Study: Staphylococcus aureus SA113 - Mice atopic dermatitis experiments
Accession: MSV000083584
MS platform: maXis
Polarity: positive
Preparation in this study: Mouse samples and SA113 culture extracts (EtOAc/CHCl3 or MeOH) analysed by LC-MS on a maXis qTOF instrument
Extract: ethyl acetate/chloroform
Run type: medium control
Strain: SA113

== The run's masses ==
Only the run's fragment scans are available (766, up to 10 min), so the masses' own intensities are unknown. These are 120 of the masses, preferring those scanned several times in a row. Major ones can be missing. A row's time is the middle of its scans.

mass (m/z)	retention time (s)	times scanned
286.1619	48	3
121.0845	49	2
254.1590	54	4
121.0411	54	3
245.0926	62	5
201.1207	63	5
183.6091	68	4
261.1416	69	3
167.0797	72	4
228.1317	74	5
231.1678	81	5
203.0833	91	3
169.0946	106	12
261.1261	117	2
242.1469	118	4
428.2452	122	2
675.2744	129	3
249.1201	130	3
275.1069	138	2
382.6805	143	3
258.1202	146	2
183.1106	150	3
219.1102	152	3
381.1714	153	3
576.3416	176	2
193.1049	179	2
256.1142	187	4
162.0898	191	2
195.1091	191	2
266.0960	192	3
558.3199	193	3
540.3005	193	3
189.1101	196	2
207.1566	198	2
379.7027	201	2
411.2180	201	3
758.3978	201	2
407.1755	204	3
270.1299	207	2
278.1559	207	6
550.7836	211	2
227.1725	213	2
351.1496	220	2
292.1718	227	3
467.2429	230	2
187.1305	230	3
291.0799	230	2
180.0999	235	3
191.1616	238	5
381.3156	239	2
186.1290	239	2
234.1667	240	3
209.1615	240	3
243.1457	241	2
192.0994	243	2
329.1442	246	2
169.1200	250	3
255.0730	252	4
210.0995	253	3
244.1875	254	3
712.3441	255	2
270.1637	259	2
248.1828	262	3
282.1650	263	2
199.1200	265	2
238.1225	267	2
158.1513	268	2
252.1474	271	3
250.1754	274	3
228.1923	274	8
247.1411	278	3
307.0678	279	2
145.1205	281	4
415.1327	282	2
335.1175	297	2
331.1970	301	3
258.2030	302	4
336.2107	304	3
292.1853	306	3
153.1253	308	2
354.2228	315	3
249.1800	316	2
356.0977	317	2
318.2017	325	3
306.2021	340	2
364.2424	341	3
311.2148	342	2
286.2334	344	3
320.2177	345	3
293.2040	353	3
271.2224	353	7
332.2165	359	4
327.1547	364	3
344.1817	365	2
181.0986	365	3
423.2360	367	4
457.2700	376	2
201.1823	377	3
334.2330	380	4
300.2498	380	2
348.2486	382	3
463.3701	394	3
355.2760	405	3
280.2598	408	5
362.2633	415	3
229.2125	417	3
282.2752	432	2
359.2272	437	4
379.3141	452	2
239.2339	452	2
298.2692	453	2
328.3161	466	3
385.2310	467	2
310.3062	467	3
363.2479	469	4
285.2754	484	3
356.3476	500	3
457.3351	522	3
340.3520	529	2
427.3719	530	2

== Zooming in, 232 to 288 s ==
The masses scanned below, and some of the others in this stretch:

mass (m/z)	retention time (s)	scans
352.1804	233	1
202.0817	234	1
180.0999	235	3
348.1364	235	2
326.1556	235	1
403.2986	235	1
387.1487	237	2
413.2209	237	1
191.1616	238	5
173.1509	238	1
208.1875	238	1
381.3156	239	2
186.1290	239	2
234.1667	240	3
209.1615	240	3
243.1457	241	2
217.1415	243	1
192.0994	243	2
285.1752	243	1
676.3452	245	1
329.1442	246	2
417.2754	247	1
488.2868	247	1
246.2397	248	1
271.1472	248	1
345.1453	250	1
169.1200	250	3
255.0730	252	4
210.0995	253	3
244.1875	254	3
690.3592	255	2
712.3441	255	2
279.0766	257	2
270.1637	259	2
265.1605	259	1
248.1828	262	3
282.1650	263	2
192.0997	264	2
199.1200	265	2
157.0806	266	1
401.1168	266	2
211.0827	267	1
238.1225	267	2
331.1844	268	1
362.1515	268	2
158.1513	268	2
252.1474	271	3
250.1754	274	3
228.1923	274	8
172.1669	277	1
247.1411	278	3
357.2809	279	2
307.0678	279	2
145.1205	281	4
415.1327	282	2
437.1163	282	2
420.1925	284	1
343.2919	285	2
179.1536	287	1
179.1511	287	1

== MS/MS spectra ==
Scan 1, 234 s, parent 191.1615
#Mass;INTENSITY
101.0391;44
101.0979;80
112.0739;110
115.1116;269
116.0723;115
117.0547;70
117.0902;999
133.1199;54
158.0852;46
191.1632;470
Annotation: C10H23O3+; most likely C10H22O3 as [M+H]+. No structure assigned. (p = 0.94). Likely class: Organooxygen compounds.
Fragment ions:
  m/z 191.1632 C10H23O3+ (precursor)
  m/z 117.0902 C6H13O2+ loss of C4H10O
  m/z 115.1116 C7H15O+ loss of C3H8O2
  m/z 101.0979 C6H13O+ loss of C4H10O2

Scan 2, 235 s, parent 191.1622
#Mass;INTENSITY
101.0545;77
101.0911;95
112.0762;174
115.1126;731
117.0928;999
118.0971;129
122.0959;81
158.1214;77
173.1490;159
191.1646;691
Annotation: C10H23O3+; most likely C10H22O3 as [M+H]+. No structure assigned. (p = 0.90). Likely class: Organooxygen compounds. This scan alone may not settle the call.
Fragment ions:
  m/z 191.1646 C10H23O3+ (precursor)
  m/z 117.0928 C6H13O2+ loss of C4H10O
  m/z 115.1126 C7H15O+ loss of C3H8O2

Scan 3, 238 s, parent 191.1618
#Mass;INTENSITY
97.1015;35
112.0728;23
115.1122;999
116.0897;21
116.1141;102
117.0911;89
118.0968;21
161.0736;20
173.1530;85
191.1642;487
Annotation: C10H23O3+; most likely C10H22O3 as [M+H]+. No structure assigned. (p = 0.80). Likely class: Organooxygen compounds. This scan alone may not settle the call.
Fragment ions:
  m/z 191.1642 C10H23O3+ (precursor)
  m/z 173.1530 C10H21O2+ loss of H2O
  m/z 117.0911 C6H13O2+ loss of C4H10O
  m/z 115.1122 C7H15O+ loss of C3H8O2

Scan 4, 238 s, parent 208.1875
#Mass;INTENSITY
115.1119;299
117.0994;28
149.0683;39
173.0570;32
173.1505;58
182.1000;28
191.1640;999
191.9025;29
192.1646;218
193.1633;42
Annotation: Comes out with scan 1, and the two masses fit one molecule, C10H22O3, as [M+H]+ there and [M+NH4]+ here. That would make the ion C10H26NO3+.
Possible structures for C10H22O3 [M+NH4]+ (probability):
  0.11 1-(1-butoxypropan-2-yloxy)propan-2-ol, CCCCOCC(C)OCC(C)O
  0.89 not listed
Fragment ions:
  m/z 191.1640 C10H23O3+ loss of NH3
  m/z 115.1119 C7H15O+

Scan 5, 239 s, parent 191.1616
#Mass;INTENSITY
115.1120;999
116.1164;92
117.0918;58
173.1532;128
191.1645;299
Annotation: C10H23O3+; most likely C10H22O3 as [M+H]+. No structure assigned. (p = 0.98). Likely class: Organooxygen compounds.
Possible structures for C10H22O3 [M+H]+ (probability):
  0.30 1-(1-butoxypropan-2-yloxy)propan-2-ol, CCCCOCC(C)OCC(C)O
  0.70 not listed
Fragment ions:
  m/z 191.1645 C10H23O3+ (precursor)
  m/z 173.1532 C10H21O2+ loss of H2O
  m/z 117.0918 C6H13O2+ loss of C4H10O
  m/z 115.1120 C7H15O+ loss of C3H8O2

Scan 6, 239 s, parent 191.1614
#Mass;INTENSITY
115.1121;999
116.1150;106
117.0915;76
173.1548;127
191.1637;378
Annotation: C10H23O3+; most likely C10H22O3 as [M+H]+. No structure assigned. (p = 0.98). Likely class: Organooxygen compounds.
Possible structures for C10H22O3 [M+H]+ (probability):
  0.30 1-(1-butoxypropan-2-yloxy)propan-2-ol, CCCCOCC(C)OCC(C)O
  0.70 not listed
Fragment ions:
  m/z 191.1637 C10H23O3+ (precursor)
  m/z 173.1548 C10H21O2+ loss of H2O
  m/z 117.0915 C6H13O2+ loss of C4H10O
  m/z 115.1121 C7H15O+ loss of C3H8O2

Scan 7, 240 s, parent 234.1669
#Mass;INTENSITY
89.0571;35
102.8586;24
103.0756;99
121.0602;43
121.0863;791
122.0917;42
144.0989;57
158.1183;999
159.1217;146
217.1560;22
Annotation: Best ion formula, uncertain: C11H24NO4+. This scan alone may not settle the call. (p = 0.78).
Possible structures for C11H23NO4 [M+H]+ (probability):
  0.11 CCCCNC(=O)OCCOCCOCC (in silico)
  0.89 not listed
Fragment ions:
  m/z 158.1183 C8H16NO2+ loss of C3H8O2
  m/z 121.0863 C5H13O3+
  m/z 103.0756 C5H11O2+

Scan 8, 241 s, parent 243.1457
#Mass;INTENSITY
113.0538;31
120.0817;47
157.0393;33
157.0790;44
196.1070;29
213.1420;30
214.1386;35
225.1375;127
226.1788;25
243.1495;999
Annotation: Mass differences fit H2O to 225.1375. By mass alone: 120.0817 C8H10N+. No formula scored well. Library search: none.

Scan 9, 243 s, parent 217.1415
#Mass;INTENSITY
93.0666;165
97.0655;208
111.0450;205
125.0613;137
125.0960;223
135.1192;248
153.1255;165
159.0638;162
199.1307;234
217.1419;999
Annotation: C11H21O4+; most likely C11H20O4 as [M+H]+. No structure assigned.

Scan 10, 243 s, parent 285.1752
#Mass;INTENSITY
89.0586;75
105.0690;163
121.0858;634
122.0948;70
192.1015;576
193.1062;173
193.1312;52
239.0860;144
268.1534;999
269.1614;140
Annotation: Mass differences fit NH3 to 268.1534. By mass alone: 121.0858 C5H13O3+, 89.0586 C4H9O2+. No formula scored well. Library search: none.

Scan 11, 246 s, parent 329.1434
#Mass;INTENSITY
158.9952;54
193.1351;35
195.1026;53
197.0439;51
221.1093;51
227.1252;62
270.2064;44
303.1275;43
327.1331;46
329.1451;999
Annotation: Best ion formula, uncertain: C16H22N2NaO4+. Another ion of the same compound would help confirm this.

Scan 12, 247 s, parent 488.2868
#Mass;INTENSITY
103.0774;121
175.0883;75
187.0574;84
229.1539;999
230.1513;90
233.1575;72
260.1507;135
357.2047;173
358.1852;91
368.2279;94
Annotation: No formula scored well. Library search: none.

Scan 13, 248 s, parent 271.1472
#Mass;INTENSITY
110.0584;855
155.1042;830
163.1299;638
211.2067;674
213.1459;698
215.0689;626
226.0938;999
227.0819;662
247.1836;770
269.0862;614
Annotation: Mass differences fit C2H7N to 226.0938. No formula scored well. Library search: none.

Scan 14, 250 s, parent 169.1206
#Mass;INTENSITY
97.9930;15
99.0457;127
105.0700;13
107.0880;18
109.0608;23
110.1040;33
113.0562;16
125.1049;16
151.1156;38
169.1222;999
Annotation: C10H17O2+; most likely C10H16O2 as [M+H]+. No structure assigned.

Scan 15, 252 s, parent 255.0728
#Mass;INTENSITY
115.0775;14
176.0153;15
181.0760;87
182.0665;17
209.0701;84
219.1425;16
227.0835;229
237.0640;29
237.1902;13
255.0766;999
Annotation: C14H11N2O3+; most likely C14H10N2O3 as [M+H]+. No structure assigned. (p = 0.94).
Possible structures for C14H10N2O3 [M+H]+ (probability):
  0.15 9H-Pyrido(3,4-b)indole-3-carboxylic acid, 1-acetyl-, CC(=O)c1nc(C(=O)O)cc2c1[nH]c1ccccc12
  0.10 O=C(O)c1cc2c([nH]c3ccccc32)c(C=CO)n1 (in silico)
  0.75 not listed
Fragment ions:
  m/z 255.0766 C14H11N2O3+ (precursor)
  m/z 237.0640 C14H9N2O2+ loss of H2O
  m/z 227.0835 C13H11N2O2+ loss of CO
  m/z 209.0701 C13H9N2O+ loss of CH2O2
  m/z 181.0760 C12H9N2+ loss of C2H2O3

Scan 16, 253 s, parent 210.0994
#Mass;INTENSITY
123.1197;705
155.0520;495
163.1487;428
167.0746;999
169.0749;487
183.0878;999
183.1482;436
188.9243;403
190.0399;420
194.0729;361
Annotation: Best ion formula, uncertain: C13H12N3+. This scan alone may not settle the call.

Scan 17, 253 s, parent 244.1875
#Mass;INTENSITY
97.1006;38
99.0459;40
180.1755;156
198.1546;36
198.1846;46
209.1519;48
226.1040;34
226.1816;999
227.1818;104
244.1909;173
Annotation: C13H26NO3+; most likely C13H25NO3 as [M+H]+. No structure assigned. (p = 0.96).
Fragment ions:
  m/z 244.1909 C13H26NO3+ (precursor)
  m/z 226.1816 C13H24NO2+ loss of H2O
  m/z 209.1519 C13H21O2+ loss of H2O + NH3
  m/z 198.1846 C12H24NO+ loss of CH2O2
  m/z 180.1755 C12H22N+ loss of CH2O2 + H2O
  m/z 99.0459 C5H7O2+

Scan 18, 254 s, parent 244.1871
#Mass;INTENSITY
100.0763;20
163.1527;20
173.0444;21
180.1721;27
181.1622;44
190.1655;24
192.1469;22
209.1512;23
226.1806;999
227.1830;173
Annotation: C13H26NO3+; most likely C13H25NO3 as [M+H]+. No structure assigned. This scan alone may not settle the call. (p = 0.92).
Fragment ions:
  m/z 226.1806 C13H24NO2+ loss of H2O

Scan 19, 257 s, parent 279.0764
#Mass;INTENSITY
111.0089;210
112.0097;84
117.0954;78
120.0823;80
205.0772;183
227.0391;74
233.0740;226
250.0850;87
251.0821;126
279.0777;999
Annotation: Mass differences fit CO to 251.0821, CH2O2 to 233.0740, C2H2O3 to 205.0772. No formula scored well. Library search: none.

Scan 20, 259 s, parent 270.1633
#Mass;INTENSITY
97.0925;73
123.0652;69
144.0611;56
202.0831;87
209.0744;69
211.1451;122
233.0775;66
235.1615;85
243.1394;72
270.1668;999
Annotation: Best ion formula, uncertain: C12H25NNaO4+. Another ion of the same compound would help confirm this.

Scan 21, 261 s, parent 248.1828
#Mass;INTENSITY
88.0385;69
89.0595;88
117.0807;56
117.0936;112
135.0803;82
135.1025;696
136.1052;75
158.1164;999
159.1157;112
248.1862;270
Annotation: C12H26NO4+; most likely C12H25NO4 as [M+H]+. No structure assigned. (p = 0.94). Likely class: Carboxylic acids and derivatives.
Fragment ions:
  m/z 248.1862 C12H26NO4+ (precursor)
  m/z 159.1157 C12H15+
  m/z 158.1164 C8H16NO2+ loss of C4H10O2
  m/z 135.1025 C6H15O3+
  m/z 135.0803 C9H11O+
  m/z 89.0595 C4H9O2+
  m/z 88.0385 C3H6NO2+

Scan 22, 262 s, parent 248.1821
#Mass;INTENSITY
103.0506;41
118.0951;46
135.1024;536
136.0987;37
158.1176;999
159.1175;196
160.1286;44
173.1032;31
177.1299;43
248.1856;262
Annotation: C12H26NO4+; most likely C12H25NO4 as [M+H]+. No structure assigned. (p = 0.94). Likely class: Carboxylic acids and derivatives.
Fragment ions:
  m/z 248.1856 C12H26NO4+ (precursor)
  m/z 159.1175 C12H15+
  m/z 158.1176 C8H16NO2+ loss of C4H10O2
  m/z 135.1024 C6H15O3+

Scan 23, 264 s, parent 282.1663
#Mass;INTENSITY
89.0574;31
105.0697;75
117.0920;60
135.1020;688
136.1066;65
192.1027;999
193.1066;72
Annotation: C15H24NO4+; most likely C15H23NO4 as [M+H]+. No structure assigned. (p = 0.88). Likely class: Benzene and substituted derivatives.
Possible structures for C15H23NO4 [M+H]+ (probability):
  0.11 CCOCCOCCOC(=O)NCCc1ccccc1 (in silico)
  0.89 not listed
Fragment ions:
  m/z 192.1027 C11H14NO2+ loss of C4H10O2
  m/z 135.1020 C6H15O3+
  m/z 117.0920 C6H13O2+
  m/z 105.0697 C8H9+

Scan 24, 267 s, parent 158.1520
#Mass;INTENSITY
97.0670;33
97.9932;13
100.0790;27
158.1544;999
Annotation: Best ion formula, uncertain: C9H20NO+. This scan alone may not settle the call.

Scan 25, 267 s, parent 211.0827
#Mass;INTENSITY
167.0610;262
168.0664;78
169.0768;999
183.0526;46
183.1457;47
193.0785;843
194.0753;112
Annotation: [M+H]+ of C13H10N2O; best candidate, uncertain: 1-acetyl beta carboline, CC(=O)c1nccc2c1[nH]c1ccccc12. This scan alone may not settle the call. (p = 0.51).
Possible structures for C13H10N2O [M+H]+ (probability):
  0.51 1-acetyl beta carboline, CC(=O)c1nccc2c1[nH]c1ccccc12
  0.49 not listed
Fragment ions:
  m/z 169.0768 C11H9N2+ loss of C2H2O
  m/z 167.0610 C11H7N2+ loss of C2H4O

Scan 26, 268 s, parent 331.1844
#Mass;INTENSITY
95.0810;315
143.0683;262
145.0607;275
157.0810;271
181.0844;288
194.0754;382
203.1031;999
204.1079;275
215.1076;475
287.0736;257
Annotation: Best ion formula, uncertain: C20H27O4+. This scan alone may not settle the call.

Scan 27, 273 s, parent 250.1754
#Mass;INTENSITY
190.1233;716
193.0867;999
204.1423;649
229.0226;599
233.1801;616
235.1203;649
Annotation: Composition C13H25NNaO2+; not identified further. Another ion of the same compound would help confirm this.

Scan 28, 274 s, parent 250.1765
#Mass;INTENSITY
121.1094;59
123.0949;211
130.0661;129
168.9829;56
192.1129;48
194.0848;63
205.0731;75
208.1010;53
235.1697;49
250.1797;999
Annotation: Best ion formula, uncertain: C13H25NNaO2+. Another ion of the same compound would help confirm this.

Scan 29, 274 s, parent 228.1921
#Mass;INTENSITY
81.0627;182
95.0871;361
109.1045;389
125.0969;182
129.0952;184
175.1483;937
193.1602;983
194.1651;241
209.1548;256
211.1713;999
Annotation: Best ion formula, uncertain: C13H26NO2+. (p = 0.57).
Fragment ions:
  m/z 211.1713 C13H23O2+ loss of NH3
  m/z 193.1602 C13H21O+ loss of H2O + NH3
  m/z 175.1483 C13H19+ loss of 2 H2O + NH3
  m/z 125.0969 C8H13O+
  m/z 95.0871 C7H11+

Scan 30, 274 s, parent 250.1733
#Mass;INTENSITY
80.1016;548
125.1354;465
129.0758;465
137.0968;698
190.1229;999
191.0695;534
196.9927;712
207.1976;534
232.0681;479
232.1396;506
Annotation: Best ion formula, uncertain: C13H25NNaO2+. Another ion of the same compound would help confirm this.

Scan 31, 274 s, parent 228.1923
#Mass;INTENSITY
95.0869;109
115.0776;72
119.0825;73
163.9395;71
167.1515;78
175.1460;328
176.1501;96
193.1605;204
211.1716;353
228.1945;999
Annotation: Composition C13H26NO2+; not identified further. This scan alone may not settle the call.

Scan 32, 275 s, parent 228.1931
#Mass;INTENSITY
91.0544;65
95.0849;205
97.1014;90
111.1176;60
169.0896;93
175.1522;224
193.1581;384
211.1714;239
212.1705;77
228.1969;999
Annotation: C13H26NO2+; most likely C13H25NO2 as [M+H]+. No structure assigned. (p = 0.81).
Possible structures for C13H25NO2 [M+H]+ (probability):
  0.14 1-(heptan-2-ylamino)cyclopentane-1-carboxylic acid, CCCCCC(C)NC1(C(=O)O)CCCC1
  0.86 not listed
Fragment ions:
  m/z 228.1969 C13H26NO2+ (precursor)
  m/z 211.1714 C13H23O2+ loss of NH3
  m/z 193.1581 C13H21O+ loss of H2O + NH3
  m/z 111.1176 C8H15+
  m/z 97.1014 C7H13+
  m/z 95.0849 C7H11+
  m/z 91.0544 C7H7+

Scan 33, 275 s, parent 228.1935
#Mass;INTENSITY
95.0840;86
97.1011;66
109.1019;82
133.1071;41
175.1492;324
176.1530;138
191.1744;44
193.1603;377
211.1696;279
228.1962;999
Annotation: Composition C13H26NO2+; not identified further. (p = 1.00).
Fragment ions:
  m/z 228.1962 C13H26NO2+ (precursor)
  m/z 211.1696 C13H23O2+ loss of NH3
  m/z 193.1603 C13H21O+ loss of H2O + NH3
  m/z 175.1492 C13H19+ loss of 2 H2O + NH3
  m/z 109.1019 C8H13+
  m/z 97.1011 C7H13+

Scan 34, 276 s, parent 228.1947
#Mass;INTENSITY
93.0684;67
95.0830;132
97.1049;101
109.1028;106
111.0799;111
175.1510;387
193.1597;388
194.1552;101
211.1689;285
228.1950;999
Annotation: C13H26NO2+; most likely C13H25NO2 as [M+H]+. No structure assigned. (p = 0.88).
Fragment ions:
  m/z 228.1950 C13H26NO2+ (precursor)
  m/z 211.1689 C13H23O2+ loss of NH3
  m/z 194.1552 C12H20NO+
  m/z 193.1597 C13H21O+ loss of H2O + NH3
  m/z 111.0799 C7H11O+
  m/z 109.1028 C8H13+
  m/z 93.0684 C7H9+

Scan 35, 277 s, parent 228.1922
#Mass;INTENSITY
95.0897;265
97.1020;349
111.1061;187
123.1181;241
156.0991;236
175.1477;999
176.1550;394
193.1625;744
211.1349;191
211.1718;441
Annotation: C13H26NO2+; most likely C13H25NO2 as [M+H]+. No structure assigned. (p = 0.77).
Possible structures for C13H25NO2 [M+H]+ (probability):
  0.14 1-(heptan-2-ylamino)cyclopentane-1-carboxylic acid, CCCCCC(C)NC1(C(=O)O)CCCC1
  0.86 not listed
Fragment ions:
  m/z 211.1718 C13H23O2+ loss of NH3
  m/z 175.1477 C13H19+ loss of 2 H2O + NH3
  m/z 123.1181 C9H15+
  m/z 97.1020 C7H13+

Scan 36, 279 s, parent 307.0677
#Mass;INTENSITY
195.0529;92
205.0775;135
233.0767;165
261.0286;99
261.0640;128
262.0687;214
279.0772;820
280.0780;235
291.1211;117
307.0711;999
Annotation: Mass differences fit CO to 279.0772, CH2O2 to 261.0640, C2H6O to 261.0286. No formula scored well. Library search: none.

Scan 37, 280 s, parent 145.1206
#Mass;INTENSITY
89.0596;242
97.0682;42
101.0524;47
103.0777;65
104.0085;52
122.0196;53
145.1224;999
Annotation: [M+H]+ of C8H16O2; best candidate, uncertain: octanoate, CCCCCCCC(=O)O.

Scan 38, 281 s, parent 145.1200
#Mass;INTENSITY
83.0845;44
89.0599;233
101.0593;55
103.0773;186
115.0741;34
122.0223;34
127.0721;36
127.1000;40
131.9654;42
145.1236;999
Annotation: Composition C8H17O2+; not identified further. This scan alone may not settle the call.

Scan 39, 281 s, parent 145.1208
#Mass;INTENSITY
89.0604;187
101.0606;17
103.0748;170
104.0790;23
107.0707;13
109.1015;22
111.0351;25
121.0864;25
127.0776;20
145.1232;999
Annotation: C8H17O2+; most likely C8H16O2 as [M+H]+. No structure assigned. (p = 0.94). Likely class: Fatty Acyls.
Possible structures for C8H16O2 [M+H]+ (probability):
  0.23 octanoate, CCCCCCCC(=O)O
  0.05 6-Methylheptanoic acid, CC(C)CCCCC(=O)O
  0.04 Methyl heptanoate, CCCCCCC(=O)OC
  0.68 not listed
Fragment ions:
  m/z 145.1232 C8H17O2+ (precursor)
  m/z 109.1015 C8H13+ loss of 2 H2O
  m/z 103.0748 C5H11O2+ loss of C3H6
  m/z 101.0606 C5H9O2+ loss of C3H8

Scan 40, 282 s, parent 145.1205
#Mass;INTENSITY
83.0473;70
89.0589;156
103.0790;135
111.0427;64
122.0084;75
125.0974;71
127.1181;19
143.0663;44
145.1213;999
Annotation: C8H17O2+; most likely C8H16O2 as [M+H]+. No structure assigned.

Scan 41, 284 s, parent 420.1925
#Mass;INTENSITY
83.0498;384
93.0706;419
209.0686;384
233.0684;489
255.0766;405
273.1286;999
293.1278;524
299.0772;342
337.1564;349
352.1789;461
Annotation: By mass alone: 93.0706 C7H9+. Ranked ion formulas (unconfirmed): C21H27FN3O5+, score 0.82. If right, neutral C21H26FN3O5, [M+H]+. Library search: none.

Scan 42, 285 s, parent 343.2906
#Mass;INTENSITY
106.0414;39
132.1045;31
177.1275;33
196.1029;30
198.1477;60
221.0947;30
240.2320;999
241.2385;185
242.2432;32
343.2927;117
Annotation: Best ion formula, uncertain: C19H39N2O3+. (p = 0.68).
Fragment ions:
  m/z 343.2927 C19H39N2O3+ (precursor)
  m/z 240.2320 C15H30NO+
  m/z 198.1477 C11H20NO2+

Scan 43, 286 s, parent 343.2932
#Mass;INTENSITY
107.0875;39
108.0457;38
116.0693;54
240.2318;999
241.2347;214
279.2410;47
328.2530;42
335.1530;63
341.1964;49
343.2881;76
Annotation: Best ion formula, uncertain: C19H39N2O3+. (p = 0.89). Likely class: Carboxylic acids and derivatives.
Fragment ions:
  m/z 279.2410 C17H31N2O+
  m/z 240.2318 C15H30NO+
  m/z 116.0693 C5H10NO2+

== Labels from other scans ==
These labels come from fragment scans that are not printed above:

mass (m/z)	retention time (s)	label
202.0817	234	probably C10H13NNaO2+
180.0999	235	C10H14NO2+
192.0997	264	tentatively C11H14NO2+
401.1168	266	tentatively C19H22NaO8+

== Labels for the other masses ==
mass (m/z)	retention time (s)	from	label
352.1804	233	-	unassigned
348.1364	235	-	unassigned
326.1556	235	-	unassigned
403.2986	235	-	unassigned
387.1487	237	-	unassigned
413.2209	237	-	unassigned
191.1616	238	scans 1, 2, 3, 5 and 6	probably C10H22O3 [M+H]+
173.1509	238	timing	probably [M+H-H2O]+ of the molecule that gives 191.1616 (C10H22O3)
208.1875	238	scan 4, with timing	probably [M+NH4]+ of the molecule that gives 191.1616 (C10H22O3)
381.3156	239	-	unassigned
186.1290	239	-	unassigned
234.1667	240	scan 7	tentatively C11H24NO4+
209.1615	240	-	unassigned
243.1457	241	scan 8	unassigned
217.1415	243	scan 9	probably C11H20O4 [M+H]+
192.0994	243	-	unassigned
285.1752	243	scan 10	unassigned
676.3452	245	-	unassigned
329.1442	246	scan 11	tentatively C16H22N2NaO4+
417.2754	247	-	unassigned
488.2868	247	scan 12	unassigned
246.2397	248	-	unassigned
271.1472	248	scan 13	unassigned
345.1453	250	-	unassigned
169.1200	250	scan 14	probably C10H16O2 [M+H]+
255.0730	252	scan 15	probably C14H10N2O3 [M+H]+
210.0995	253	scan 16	tentatively C13H12N3+
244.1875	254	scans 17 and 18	probably C13H25NO3 [M+H]+
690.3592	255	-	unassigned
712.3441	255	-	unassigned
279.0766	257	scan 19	unassigned
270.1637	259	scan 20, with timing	probably [M+Na]+ of the molecule that gives 248.1828 (C12H25NO4)
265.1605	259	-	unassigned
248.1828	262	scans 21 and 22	probably C12H25NO4 [M+H]+
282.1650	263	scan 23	probably C15H23NO4 [M+H]+
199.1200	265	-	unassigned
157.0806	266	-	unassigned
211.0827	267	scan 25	tentatively 1-acetyl beta carboline, C13H10N2O [M+H]+
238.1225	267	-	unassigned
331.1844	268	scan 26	tentatively C20H27O4+
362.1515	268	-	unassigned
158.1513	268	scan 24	tentatively C9H20NO+
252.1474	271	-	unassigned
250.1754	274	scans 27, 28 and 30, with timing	probably [M+Na]+ of the molecule that gives 228.1923 (C13H25NO2)
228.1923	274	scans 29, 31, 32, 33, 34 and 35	probably C13H25NO2 [M+H]+
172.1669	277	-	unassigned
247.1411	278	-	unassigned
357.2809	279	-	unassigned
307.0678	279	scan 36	unassigned
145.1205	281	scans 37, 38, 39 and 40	tentatively octanoate, C8H16O2 [M+H]+
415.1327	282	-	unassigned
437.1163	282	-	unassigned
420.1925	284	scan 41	unassigned
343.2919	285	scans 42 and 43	tentatively C19H39N2O3+
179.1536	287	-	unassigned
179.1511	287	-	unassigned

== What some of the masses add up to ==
- At 238 s, 3 masses probably come from one molecule, C10H22O3: 191.1616 [M+H]+, 208.1875 [M+NH4]+ and 173.1509 [M+H-H2O]+.
- At 262 s, 2 masses probably come from one molecule, C12H25NO4: 248.1828 [M+H]+ and 270.1637 [M+Na]+.
- At 274 s, 2 masses probably come from one molecule, C13H25NO2: 228.1923 [M+H]+ and 250.1754 [M+Na]+.